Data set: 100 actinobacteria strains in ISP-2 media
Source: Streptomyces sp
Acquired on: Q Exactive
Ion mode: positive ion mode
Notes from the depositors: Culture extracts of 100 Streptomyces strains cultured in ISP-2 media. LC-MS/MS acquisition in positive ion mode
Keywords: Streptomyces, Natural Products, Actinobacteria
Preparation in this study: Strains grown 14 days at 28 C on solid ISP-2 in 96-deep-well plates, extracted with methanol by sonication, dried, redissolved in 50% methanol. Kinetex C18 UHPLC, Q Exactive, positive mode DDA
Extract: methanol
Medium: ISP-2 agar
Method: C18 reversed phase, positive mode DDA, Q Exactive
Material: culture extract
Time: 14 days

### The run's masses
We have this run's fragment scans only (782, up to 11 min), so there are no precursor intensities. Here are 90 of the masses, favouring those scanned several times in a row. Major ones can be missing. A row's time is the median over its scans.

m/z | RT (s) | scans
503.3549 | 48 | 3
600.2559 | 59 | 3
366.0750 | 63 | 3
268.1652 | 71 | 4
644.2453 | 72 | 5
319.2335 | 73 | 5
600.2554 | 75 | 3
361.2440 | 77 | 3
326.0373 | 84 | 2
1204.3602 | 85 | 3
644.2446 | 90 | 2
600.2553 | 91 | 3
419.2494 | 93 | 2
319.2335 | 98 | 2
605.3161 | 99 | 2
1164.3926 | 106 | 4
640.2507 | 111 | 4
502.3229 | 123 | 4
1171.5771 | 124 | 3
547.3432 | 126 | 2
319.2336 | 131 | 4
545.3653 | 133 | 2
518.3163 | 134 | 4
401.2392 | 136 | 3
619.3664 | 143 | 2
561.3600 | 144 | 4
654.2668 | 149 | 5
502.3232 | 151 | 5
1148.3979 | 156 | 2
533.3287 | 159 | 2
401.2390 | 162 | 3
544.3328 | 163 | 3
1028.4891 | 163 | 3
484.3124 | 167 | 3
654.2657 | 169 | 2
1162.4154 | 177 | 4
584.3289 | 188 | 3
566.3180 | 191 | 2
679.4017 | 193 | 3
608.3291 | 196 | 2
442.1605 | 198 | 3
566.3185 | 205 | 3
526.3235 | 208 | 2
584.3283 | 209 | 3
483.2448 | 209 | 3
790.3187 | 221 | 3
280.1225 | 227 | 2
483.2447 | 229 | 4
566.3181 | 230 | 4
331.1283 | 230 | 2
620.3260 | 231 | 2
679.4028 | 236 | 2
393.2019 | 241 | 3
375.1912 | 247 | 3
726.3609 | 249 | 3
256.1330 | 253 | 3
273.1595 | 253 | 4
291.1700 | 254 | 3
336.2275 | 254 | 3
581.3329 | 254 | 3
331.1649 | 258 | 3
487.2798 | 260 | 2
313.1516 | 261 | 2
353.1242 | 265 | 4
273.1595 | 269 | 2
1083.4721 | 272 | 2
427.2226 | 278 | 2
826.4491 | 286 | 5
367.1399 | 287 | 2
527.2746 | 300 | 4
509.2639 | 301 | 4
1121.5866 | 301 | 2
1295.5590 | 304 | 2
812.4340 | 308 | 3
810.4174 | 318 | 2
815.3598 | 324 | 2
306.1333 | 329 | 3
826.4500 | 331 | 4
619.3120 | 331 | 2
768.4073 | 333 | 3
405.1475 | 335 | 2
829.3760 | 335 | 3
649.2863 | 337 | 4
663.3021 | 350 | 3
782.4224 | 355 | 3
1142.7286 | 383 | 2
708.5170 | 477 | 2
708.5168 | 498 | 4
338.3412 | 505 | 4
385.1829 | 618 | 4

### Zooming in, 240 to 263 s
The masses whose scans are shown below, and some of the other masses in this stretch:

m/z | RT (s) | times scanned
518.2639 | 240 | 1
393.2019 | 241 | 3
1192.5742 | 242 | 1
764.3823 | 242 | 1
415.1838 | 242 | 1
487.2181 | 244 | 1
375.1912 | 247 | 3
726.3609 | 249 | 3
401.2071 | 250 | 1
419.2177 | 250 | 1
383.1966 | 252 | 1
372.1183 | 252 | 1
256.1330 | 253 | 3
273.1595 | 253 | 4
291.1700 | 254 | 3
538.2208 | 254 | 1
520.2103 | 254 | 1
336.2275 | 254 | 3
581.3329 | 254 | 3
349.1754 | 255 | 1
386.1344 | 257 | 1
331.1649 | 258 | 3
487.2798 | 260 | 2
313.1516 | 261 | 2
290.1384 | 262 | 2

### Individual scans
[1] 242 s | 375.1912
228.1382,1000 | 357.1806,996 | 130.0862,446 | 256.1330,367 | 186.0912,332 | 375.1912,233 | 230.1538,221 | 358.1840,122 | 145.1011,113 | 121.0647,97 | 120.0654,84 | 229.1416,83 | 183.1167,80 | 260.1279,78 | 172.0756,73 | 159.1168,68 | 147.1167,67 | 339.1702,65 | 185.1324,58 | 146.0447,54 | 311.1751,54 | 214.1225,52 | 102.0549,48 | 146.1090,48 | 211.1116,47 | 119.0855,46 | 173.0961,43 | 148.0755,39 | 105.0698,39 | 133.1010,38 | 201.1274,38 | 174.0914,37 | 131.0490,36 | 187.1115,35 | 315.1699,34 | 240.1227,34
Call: The ion is C20H27N2O5+. Confidence 0.96.
Fragment ions: 375.1912: precursor | 357.1806: C20H25N2O4+ | 339.1702: C20H23N2O3+ | 311.1751: C19H23N2O2+ | 260.1279: C15H18NO3+ | 256.1330: C16H18NO2+ | 230.1538: C15H20NO+ | 228.1382: C15H18NO+ | 214.1225: C14H16NO+ | 211.1116: C15H15O+ | 186.0912: C12H12NO+ | 185.1324: C14H17+ | 183.1167: C14H15+ | 173.0961: C12H13O+ | 172.0756: C11H10NO+ | 159.1168: C12H15+ | 147.1167: C11H15+ | 146.0447: C5H8NO4+ | 145.1011: C11H13+ | 130.0862: C6H12NO2+ | 121.0647: C8H9O+ | 120.0654: C4H10NO3+ | 119.0855: C9H11+ | 102.0549: C4H8NO2+

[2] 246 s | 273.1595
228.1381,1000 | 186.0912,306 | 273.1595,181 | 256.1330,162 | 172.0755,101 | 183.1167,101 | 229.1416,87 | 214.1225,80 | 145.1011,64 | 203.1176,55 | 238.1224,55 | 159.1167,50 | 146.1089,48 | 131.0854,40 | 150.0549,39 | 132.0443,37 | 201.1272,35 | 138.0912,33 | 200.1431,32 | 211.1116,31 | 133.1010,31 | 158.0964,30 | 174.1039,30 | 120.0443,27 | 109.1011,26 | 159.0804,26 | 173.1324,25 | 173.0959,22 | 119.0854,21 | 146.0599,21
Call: The ion is C16H21N2O2+. Confidence 1.00. Class: Fatty Acyls.
Fragment ions: 273.1595: precursor | 256.1330: C16H18NO2+ | 238.1224: C16H16NO+ | 228.1381: C15H18NO+ | 214.1225: C14H16NO+ | 203.1176: C12H15N2O+ | 186.0912: C12H12NO+ | 183.1167: C14H15+ | 172.0755: C11H10NO+ | 159.1167: C12H15+ | 145.1011: C11H13+

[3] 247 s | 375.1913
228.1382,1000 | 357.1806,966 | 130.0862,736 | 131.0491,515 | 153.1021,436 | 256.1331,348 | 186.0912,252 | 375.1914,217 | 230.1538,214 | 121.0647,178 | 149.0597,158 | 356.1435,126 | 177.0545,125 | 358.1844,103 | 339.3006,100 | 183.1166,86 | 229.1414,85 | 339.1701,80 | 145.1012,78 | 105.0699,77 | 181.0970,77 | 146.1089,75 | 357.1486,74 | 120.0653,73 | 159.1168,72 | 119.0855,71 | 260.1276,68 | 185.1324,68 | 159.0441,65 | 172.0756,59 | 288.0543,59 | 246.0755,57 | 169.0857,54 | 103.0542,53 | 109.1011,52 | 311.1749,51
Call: The ion is C20H27N2O5+. Confidence 0.96.
Fragment ions: 375.1914: precursor | 357.1806: C20H25N2O4+ | 339.1701: C20H23N2O3+ | 311.1749: C19H23N2O2+ | 260.1276: C15H18NO3+ | 256.1331: C16H18NO2+ | 246.0755: C13H12NO4+ | 230.1538: C15H20NO+ | 228.1382: C15H18NO+ | 186.0912: C12H12NO+ | 185.1324: C14H17+ | 183.1166: C14H15+ | 181.0970: C9H13N2O2+ | 177.0545: C10H9O3+ | 172.0756: C11H10NO+ | 169.0857: C9H13O3+ | 159.1168: C12H15+ | 159.0441: C10H7O2+ | 153.1021: C8H13N2O+ | 149.0597: C9H9O2+ | 145.1012: C11H13+ | 131.0491: C9H7O+ | 130.0862: C6H12NO2+ | 121.0647: C8H9O+ | 120.0653: C4H10NO3+ | 119.0855: C9H11+ | 109.1011: C8H13+ | 105.0699: C8H9+ | 103.0542: C8H7+

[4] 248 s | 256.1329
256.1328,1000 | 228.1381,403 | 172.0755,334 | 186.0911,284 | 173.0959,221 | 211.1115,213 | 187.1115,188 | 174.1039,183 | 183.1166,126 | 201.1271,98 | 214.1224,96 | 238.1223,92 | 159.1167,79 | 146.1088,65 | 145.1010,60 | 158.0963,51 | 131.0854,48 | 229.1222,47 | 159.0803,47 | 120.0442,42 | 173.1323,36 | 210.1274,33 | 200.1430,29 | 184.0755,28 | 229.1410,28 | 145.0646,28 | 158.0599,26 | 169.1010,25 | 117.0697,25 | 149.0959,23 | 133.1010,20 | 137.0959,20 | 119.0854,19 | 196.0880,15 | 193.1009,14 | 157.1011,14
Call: The ion is C16H18NO2+. Confidence 1.00.
Fragment ions: 256.1328: precursor | 238.1223: C16H16NO+ | 229.1222: C15H17O2+ | 228.1381: C15H18NO+ | 214.1224: C14H16NO+ | 211.1115: C15H15O+ | 210.1274: C15H16N+ | 200.1430: C14H18N+ | 187.1115: C13H15O+ | 186.0911: C12H12NO+ | 184.0755: C12H10NO+ | 183.1166: C14H15+ | 174.1039: C12H14O+• | 173.1323: C13H17+ | 173.0959: C12H13O+ | 172.0755: C11H10NO+ | 169.1010: C13H13+ | 159.1167: C12H15+ | 159.0803: C11H11O+ | 158.0963: C11H12N+ | 158.0599: C10H8NO+ | 149.0959: C10H13O+ | 146.1088: C11H14+• | 145.1010: C11H13+ | 145.0646: C10H9O+ | 137.0959: C9H13O+ | 133.1010: C10H13+ | 131.0854: C10H11+ | 120.0442: C7H6NO+ | 119.0854: C9H11+ | 117.0697: C9H9+

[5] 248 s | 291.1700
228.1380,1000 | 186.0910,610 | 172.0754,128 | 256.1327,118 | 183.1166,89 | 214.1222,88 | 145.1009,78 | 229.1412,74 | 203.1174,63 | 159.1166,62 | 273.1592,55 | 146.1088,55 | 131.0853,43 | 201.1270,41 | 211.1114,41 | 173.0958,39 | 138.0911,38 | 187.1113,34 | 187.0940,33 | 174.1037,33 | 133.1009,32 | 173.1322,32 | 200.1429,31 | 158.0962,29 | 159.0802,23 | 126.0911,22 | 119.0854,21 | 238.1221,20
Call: Level 3: C16H22N2O3 | [M+H]+ | Phthoxazolin or isomer | c1(CC=CC=CC=C(C)C(O)C(C)(C)C(N)=O)cnco1. (Fatty Acyls).
Fragment ions: 273.1592: C16H21N2O2+ | 256.1327: C16H18NO2+ | 228.1380: C15H18NO+ | 214.1222: C14H16NO+ | 203.1174: C12H15N2O+ | 200.1429: C14H18N+ | 186.0910: C12H12NO+ | 183.1166: C14H15+ | 173.1322: C13H17+ | 172.0754: C11H10NO+ | 159.1166: C12H15+ | 159.0802: C11H11O+ | 158.0962: C11H12N+ | 145.1009: C11H13+ | 133.1009: C10H13+ | 131.0853: C10H11+ | 119.0854: C9H11+

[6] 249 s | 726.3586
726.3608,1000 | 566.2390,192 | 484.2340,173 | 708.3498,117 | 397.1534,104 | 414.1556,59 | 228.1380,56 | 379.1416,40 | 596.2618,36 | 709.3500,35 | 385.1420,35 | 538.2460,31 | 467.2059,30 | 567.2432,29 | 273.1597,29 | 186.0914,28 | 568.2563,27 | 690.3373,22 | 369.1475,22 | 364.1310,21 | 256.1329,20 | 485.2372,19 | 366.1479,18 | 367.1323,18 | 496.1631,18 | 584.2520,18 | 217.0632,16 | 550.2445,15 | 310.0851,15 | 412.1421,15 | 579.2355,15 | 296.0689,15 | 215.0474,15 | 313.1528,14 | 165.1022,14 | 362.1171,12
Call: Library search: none. Formula: undetermined. Losses from the precursor: 2 H2O to 690.3373. Small ions: 165.1022 C9H13N2O+.

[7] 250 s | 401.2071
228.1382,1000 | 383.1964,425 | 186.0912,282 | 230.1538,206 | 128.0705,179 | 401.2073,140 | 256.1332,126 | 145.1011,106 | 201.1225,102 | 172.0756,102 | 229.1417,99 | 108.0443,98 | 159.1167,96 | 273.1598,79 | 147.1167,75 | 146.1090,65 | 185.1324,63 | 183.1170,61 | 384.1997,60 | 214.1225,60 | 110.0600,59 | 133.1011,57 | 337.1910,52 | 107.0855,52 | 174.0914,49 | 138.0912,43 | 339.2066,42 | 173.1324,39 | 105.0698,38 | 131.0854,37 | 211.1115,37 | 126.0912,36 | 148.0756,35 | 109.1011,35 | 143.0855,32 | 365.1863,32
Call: C22H29N2O5+; most likely C22H28N2O5 as [M+H]+. No structure assigned. Confidence 0.85.
Fragment ions: 401.2073: precursor | 383.1964: C22H27N2O4+ | 339.2066: C21H27N2O2+ | 337.1910: C21H25N2O2+ | 273.1598: C16H21N2O2+ | 256.1332: C16H18NO2+ | 230.1538: C15H20NO+ | 228.1382: C15H18NO+ | 214.1225: C14H16NO+ | 186.0912: C12H12NO+ | 185.1324: C14H17+ | 183.1170: C14H15+ | 174.0914: C11H12NO+ | 172.0756: C11H10NO+ | 159.1167: C12H15+ | 147.1167: C11H15+ | 145.1011: C11H13+ | 138.0912: C8H12NO+ | 133.1011: C10H13+ | 128.0705: C6H10NO2+ | 110.0600: C6H8NO+ | 108.0443: C6H6NO+ | 107.0855: C8H11+

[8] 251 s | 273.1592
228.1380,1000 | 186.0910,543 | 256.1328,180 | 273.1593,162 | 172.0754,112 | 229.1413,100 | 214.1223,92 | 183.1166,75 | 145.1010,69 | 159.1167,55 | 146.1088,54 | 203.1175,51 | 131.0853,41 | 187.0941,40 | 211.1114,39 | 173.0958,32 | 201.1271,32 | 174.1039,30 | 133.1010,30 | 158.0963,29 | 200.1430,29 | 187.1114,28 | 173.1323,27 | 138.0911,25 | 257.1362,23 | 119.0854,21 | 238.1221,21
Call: Comes out with scan 5, and together they fit one molecule, C16H22N2O3, as [M+H]+ there and [M+H-H2O]+ here. The ion is then C16H21N2O2+.
Fragment ions: 273.1593: precursor | 256.1328: C16H18NO2+ | 228.1380: C15H18NO+ | 214.1223: C14H16NO+ | 203.1175: C12H15N2O+ | 186.0910: C12H12NO+ | 183.1166: C14H15+ | 172.0754: C11H10NO+ | 159.1167: C12H15+ | 145.1010: C11H13+ | 131.0853: C10H11+

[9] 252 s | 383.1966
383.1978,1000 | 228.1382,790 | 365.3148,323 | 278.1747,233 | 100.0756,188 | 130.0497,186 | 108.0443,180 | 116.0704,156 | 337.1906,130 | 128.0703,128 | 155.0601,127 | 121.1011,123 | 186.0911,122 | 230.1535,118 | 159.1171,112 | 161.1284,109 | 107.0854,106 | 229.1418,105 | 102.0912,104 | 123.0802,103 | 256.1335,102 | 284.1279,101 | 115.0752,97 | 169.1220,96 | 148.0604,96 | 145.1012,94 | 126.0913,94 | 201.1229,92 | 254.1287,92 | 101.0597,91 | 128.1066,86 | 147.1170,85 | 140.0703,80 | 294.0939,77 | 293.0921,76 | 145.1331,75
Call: Comes out with scan 7, and together they fit one molecule, C22H28N2O5, as [M+H]+ there and [M+H-H2O]+ here. That would make the ion C22H27N2O4+.
Fragment ions: 383.1978: precursor | 337.1906: C21H25N2O2+ | 284.1279: C17H18NO3+ | 278.1747: C16H24NO3+ | 256.1335: C16H18NO2+ | 230.1535: C15H20NO+ | 228.1382: C15H18NO+ | 186.0911: C12H12NO+ | 169.1220: C10H17O2+ | 161.1284: C7H17N2O2+ | 159.1171: C12H15+ | 155.0601: C10H7N2+ | 148.0604: C5H10NO4+ | 147.1170: C11H15+ | 145.1331: C7H17N2O+ | 145.1012: C11H13+ | 140.0703: C7H10NO2+ | 130.0497: C5H8NO3+ | 128.1066: C7H14NO+ | 128.0703: C6H10NO2+ | 126.0913: C7H12NO+ | 123.0802: C8H11O+ | 121.1011: C9H13+ | 116.0704: C5H10NO2+ | 115.0752: C6H11O2+ | 108.0443: C6H6NO+ | 107.0854: C8H11+ | 102.0912: C5H12NO+ | 101.0597: C5H9O2+ | 100.0756: C5H10NO+

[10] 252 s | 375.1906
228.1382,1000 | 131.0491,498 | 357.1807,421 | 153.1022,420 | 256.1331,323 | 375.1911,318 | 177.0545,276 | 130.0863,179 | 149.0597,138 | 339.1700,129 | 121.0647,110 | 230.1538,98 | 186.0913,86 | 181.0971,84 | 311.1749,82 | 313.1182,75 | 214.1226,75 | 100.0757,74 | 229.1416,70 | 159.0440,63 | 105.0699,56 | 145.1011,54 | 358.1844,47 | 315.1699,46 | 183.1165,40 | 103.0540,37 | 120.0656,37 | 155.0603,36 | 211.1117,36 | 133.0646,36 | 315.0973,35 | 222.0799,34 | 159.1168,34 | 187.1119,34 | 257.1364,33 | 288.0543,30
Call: C20H27N2O5+; most likely C20H26N2O5 as [M+H]+. No structure assigned. Confidence 0.78.
Fragment ions: 375.1911: precursor | 357.1807: C20H25N2O4+ | 339.1700: C20H23N2O3+ | 315.1699: C18H23N2O3+ | 313.1182: C17H17N2O4+ | 311.1749: C19H23N2O2+ | 256.1331: C16H18NO2+ | 230.1538: C15H20NO+ | 228.1382: C15H18NO+ | 214.1226: C14H16NO+ | 186.0913: C12H12NO+ | 183.1165: C14H15+ | 181.0971: C9H13N2O2+ | 177.0545: C10H9O3+ | 159.0440: C10H7O2+ | 153.1022: C8H13N2O+ | 149.0597: C9H9O2+ | 145.1011: C11H13+ | 131.0491: C9H7O+ | 130.0863: C6H12NO2+ | 121.0647: C8H9O+ | 105.0699: C8H9+ | 100.0757: C5H10NO+

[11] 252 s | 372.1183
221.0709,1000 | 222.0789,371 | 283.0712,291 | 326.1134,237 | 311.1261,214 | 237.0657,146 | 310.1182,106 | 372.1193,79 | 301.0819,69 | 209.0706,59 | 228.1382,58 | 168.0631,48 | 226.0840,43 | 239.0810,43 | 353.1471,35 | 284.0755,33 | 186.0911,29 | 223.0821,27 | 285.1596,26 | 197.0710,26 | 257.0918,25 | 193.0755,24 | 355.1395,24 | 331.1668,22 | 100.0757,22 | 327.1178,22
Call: Level 4: C18H17N3O6 | [M+H]+.
Fragment ions: 372.1193: precursor | 326.1134: C17H16N3O4+ | 311.1261: C17H17N3O3+• | 310.1182: C17H16N3O3+ | 301.0819: C15H13N2O5+ | 283.0712: C15H11N2O4+ | 239.0810: C14H11N2O2+ | 237.0657: C14H9N2O2+ | 228.1382: C15H18NO+ | 222.0789: C14H10N2O+• | 221.0709: C14H9N2O+ | 209.0706: C13H9N2O+

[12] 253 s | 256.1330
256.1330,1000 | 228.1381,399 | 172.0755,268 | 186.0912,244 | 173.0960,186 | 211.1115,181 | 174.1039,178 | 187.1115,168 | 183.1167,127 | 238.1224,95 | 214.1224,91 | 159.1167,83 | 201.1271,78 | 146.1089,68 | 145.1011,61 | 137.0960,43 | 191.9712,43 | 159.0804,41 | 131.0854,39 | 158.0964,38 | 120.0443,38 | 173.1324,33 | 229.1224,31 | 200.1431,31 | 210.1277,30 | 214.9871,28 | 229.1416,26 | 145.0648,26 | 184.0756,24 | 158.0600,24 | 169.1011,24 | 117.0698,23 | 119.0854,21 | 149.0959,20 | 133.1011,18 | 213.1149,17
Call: The ion is C16H18NO2+. Confidence 1.00.
Fragment ions: 256.1330: precursor | 238.1224: C16H16NO+ | 229.1224: C15H17O2+ | 228.1381: C15H18NO+ | 214.1224: C14H16NO+ | 211.1115: C15H15O+ | 210.1277: C15H16N+ | 200.1431: C14H18N+ | 187.1115: C13H15O+ | 186.0912: C12H12NO+ | 184.0756: C12H10NO+ | 183.1167: C14H15+ | 174.1039: C12H14O+• | 173.1324: C13H17+ | 173.0960: C12H13O+ | 172.0755: C11H10NO+ | 169.1011: C13H13+ | 159.1167: C12H15+ | 159.0804: C11H11O+ | 158.0964: C11H12N+ | 158.0600: C10H8NO+ | 149.0959: C10H13O+ | 146.1089: C11H14+• | 145.1011: C11H13+ | 145.0648: C10H9O+ | 137.0960: C9H13O+ | 133.1011: C10H13+ | 131.0854: C10H11+ | 120.0443: C7H6NO+ | 119.0854: C9H11+ | 117.0698: C9H9+

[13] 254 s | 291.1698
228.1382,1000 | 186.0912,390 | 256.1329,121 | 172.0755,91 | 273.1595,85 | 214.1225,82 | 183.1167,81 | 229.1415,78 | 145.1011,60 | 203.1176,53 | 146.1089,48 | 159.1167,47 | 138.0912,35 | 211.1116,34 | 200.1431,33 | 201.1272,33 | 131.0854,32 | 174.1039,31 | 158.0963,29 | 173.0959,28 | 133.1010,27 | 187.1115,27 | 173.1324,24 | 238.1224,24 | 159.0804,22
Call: [M+H]+ of C16H22N2O3; probably Phthoxazolin, CC(=CC=CC=CCc1cnco1)C(O)C(C)(C)C(N)=O or a near isomer. Confidence 0.76.
Candidates for C16H22N2O3 [M+H]+, with the chance of each: Phthoxazolin, CC(=CC=CC=CCc1cnco1)C(O)C(C)(C)C(N)=O: 0.27 | CC(C=CC=CC(O)Cc1cnco1)=CC(C)(C)C(N)=O: 0.08 | other: 0.65
Fragment ions: 273.1595: C16H21N2O2+ | 256.1329: C16H18NO2+ | 228.1382: C15H18NO+ | 214.1225: C14H16NO+ | 203.1176: C12H15N2O+ | 186.0912: C12H12NO+ | 183.1167: C14H15+ | 172.0755: C11H10NO+ | 159.1167: C12H15+ | 145.1011: C11H13+

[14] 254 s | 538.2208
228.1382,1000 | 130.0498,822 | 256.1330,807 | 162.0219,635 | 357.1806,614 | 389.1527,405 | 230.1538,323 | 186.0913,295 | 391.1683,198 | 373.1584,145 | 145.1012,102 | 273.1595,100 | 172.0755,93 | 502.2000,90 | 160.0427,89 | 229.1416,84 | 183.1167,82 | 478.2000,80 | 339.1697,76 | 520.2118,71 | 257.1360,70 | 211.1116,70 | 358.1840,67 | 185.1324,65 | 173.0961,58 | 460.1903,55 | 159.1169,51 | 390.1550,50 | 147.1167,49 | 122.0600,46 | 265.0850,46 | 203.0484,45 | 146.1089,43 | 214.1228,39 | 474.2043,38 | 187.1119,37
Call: C25H36N3O8S+; most likely C25H35N3O8S as [M+H]+. No structure assigned. Confidence 0.92. Class: Carboxylic acids and derivatives.
Fragment ions: 520.2118: C25H34N3O7S+ | 502.2000: C25H32N3O6S+ | 478.2000: C23H32N3O6S+ | 460.1903: C23H30N3O5S+ | 391.1683: C20H27N2O4S+ | 389.1527: C20H25N2O4S+ | 373.1584: C20H25N2O3S+ | 357.1806: C20H25N2O4+ | 339.1697: C20H23N2O3+ | 273.1595: C16H21N2O2+ | 230.1538: C15H20NO+ | 228.1382: C15H18NO+ | 186.0913: C12H12NO+ | 185.1324: C14H17+ | 183.1167: C14H15+ | 173.0961: C12H13O+ | 172.0755: C11H10NO+ | 162.0219: C5H8NO3S+ | 160.0427: C6H10NO2S+ | 159.1169: C12H15+ | 147.1167: C11H15+ | 145.1012: C11H13+ | 130.0498: C5H8NO3+ | 122.0600: C7H8NO+

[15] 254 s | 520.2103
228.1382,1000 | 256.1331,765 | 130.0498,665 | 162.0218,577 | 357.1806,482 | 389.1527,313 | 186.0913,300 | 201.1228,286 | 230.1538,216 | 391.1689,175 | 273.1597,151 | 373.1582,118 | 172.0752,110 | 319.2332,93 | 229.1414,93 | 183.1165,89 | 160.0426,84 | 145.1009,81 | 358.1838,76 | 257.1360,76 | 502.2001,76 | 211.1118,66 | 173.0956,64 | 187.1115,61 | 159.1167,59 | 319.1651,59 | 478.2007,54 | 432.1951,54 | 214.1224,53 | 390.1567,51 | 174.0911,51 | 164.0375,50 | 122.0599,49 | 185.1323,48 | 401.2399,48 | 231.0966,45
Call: Appears at about the same time as scan 14, and together they fit one molecule, C25H35N3O8S, as [M+H]+ there and [M+H-H2O]+ here. So this ion is probably C25H34N3O7S+.
Fragment ions: 502.2001: C25H32N3O6S+ | 478.2007: C23H32N3O6S+ | 432.1951: C22H30N3O4S+ | 391.1689: C20H27N2O4S+ | 389.1527: C20H25N2O4S+ | 373.1582: C20H25N2O3S+ | 357.1806: C20H25N2O4+ | 319.1651: C17H23N2O4+ | 273.1597: C16H21N2O2+ | 231.0966: C9H15N2O5+ | 230.1538: C15H20NO+ | 228.1382: C15H18NO+ | 214.1224: C14H16NO+ | 187.1115: C13H15O+ | 186.0913: C12H12NO+ | 185.1323: C14H17+ | 183.1165: C14H15+ | 174.0911: C11H12NO+ | 173.0956: C12H13O+ | 172.0752: C11H10NO+ | 164.0375: C5H10NO3S+ | 162.0218: C5H8NO3S+ | 160.0426: C6H10NO2S+ | 159.1167: C12H15+ | 145.1009: C11H13+ | 130.0498: C5H8NO3+ | 122.0599: C7H8NO+

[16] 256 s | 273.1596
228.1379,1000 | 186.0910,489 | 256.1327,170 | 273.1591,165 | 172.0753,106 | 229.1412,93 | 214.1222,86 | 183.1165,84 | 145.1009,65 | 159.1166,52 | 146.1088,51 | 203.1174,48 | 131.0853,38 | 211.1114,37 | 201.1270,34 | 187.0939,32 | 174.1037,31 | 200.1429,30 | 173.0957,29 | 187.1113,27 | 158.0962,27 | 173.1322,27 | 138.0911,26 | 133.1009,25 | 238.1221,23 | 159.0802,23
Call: Appears at about the same time as scan 13, and the two masses fit one molecule, C16H22N2O3, as [M+H]+ there and [M+H-H2O]+ here. That would make the ion C16H21N2O2+.
Fragment ions: 273.1591: precursor | 256.1327: C16H18NO2+ | 228.1379: C15H18NO+ | 214.1222: C14H16NO+ | 203.1174: C12H15N2O+ | 186.0910: C12H12NO+ | 183.1165: C14H15+ | 172.0753: C11H10NO+ | 159.1166: C12H15+ | 145.1009: C11H13+

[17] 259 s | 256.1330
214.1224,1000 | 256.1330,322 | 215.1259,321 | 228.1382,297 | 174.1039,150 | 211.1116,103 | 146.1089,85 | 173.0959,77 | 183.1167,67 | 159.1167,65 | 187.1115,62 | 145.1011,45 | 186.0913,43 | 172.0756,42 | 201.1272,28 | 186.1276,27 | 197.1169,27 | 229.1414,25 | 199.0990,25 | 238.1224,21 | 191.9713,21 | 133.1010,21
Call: The ion is C16H18NO2+. Confidence 0.97.
Fragment ions: 256.1330: precursor | 228.1382: C15H18NO+ | 214.1224: C14H16NO+ | 211.1116: C15H15O+ | 187.1115: C13H15O+ | 186.0913: C12H12NO+ | 183.1167: C14H15+ | 174.1039: C12H14O+• | 173.0959: C12H13O+ | 172.0756: C11H10NO+ | 159.1167: C12H15+ | 145.1011: C11H13+

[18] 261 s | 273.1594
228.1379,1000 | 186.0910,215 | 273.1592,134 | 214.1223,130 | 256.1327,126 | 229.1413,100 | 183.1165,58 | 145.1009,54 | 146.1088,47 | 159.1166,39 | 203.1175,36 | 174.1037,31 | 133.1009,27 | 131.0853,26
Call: Appears at about the same time as scan 13, and together they fit one molecule, C16H22N2O3, as [M+H]+ there and [M+H-H2O]+ here. That would make the ion C16H21N2O2+.
Fragment ions: 273.1592: precursor | 256.1327: C16H18NO2+ | 228.1379: C15H18NO+ | 214.1223: C14H16NO+ | 186.0910: C12H12NO+ | 183.1165: C14H15+ | 145.1009: C11H13+

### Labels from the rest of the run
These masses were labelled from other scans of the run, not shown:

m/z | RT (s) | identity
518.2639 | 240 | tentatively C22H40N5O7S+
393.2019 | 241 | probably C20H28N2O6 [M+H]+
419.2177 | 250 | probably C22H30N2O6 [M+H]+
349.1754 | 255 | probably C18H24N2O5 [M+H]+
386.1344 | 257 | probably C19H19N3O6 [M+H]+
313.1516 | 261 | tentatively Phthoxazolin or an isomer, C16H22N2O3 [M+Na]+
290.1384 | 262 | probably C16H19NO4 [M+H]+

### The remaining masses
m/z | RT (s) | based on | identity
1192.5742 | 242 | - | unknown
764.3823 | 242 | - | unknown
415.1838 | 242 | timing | probably [M+Na]+ of the molecule that gives 393.2019 (C20H28N2O6)
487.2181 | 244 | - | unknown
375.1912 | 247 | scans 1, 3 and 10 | probably C20H26N2O5 [M+H]+
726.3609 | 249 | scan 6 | unknown
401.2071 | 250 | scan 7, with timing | probably [M+H-H2O]+ of the molecule that gives 419.2177 (C22H30N2O6)
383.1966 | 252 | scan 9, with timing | probably [M+H-2H2O]+ of the molecule that gives 419.2177 (C22H30N2O6)
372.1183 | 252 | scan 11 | probably C18H17N3O6 [M+H]+
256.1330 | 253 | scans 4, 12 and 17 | C16H18NO2+
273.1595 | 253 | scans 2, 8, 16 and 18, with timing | probably [M+H-H2O]+ of the molecule that gives 291.1700 (likely Phthoxazolin or an isomer)
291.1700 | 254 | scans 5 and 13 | likely Phthoxazolin or an isomer, C16H22N2O3 [M+H]+
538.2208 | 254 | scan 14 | probably C25H35N3O8S [M+H]+
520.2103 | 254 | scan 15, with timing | probably [M+H-H2O]+ of the molecule that gives 538.2208 (C25H35N3O8S)
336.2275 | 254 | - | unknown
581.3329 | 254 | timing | probably [2M+H]+ of the molecule that gives 291.1700 (likely Phthoxazolin or an isomer)
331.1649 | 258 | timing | probably [M+H-H2O]+ of the molecule that gives 349.1754 (C18H24N2O5)
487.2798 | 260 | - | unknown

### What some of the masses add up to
- At 241 s, 2 masses probably come from one molecule, C20H28N2O6: 393.2019 [M+H]+ and 415.1838 [M+Na]+.
- At 250 s, 3 masses probably come from one molecule, C22H30N2O6: 419.2177 [M+H]+, 401.2071 [M+H-H2O]+ and 383.1966 [M+H-2H2O]+.
- At 254 s, 3 masses probably come from one molecule, likely Phthoxazolin or an isomer (C16H22N2O3): 291.1700 [M+H]+, 273.1595 [M+H-H2O]+ and 581.3329 [2M+H]+.
- At 254 s, 2 masses probably come from one molecule, C25H35N3O8S: 538.2208 [M+H]+ and 520.2103 [M+H-H2O]+.
- At 255 s, 2 masses probably come from one molecule, C18H24N2O5: 349.1754 [M+H]+ and 331.1649 [M+H-H2O]+.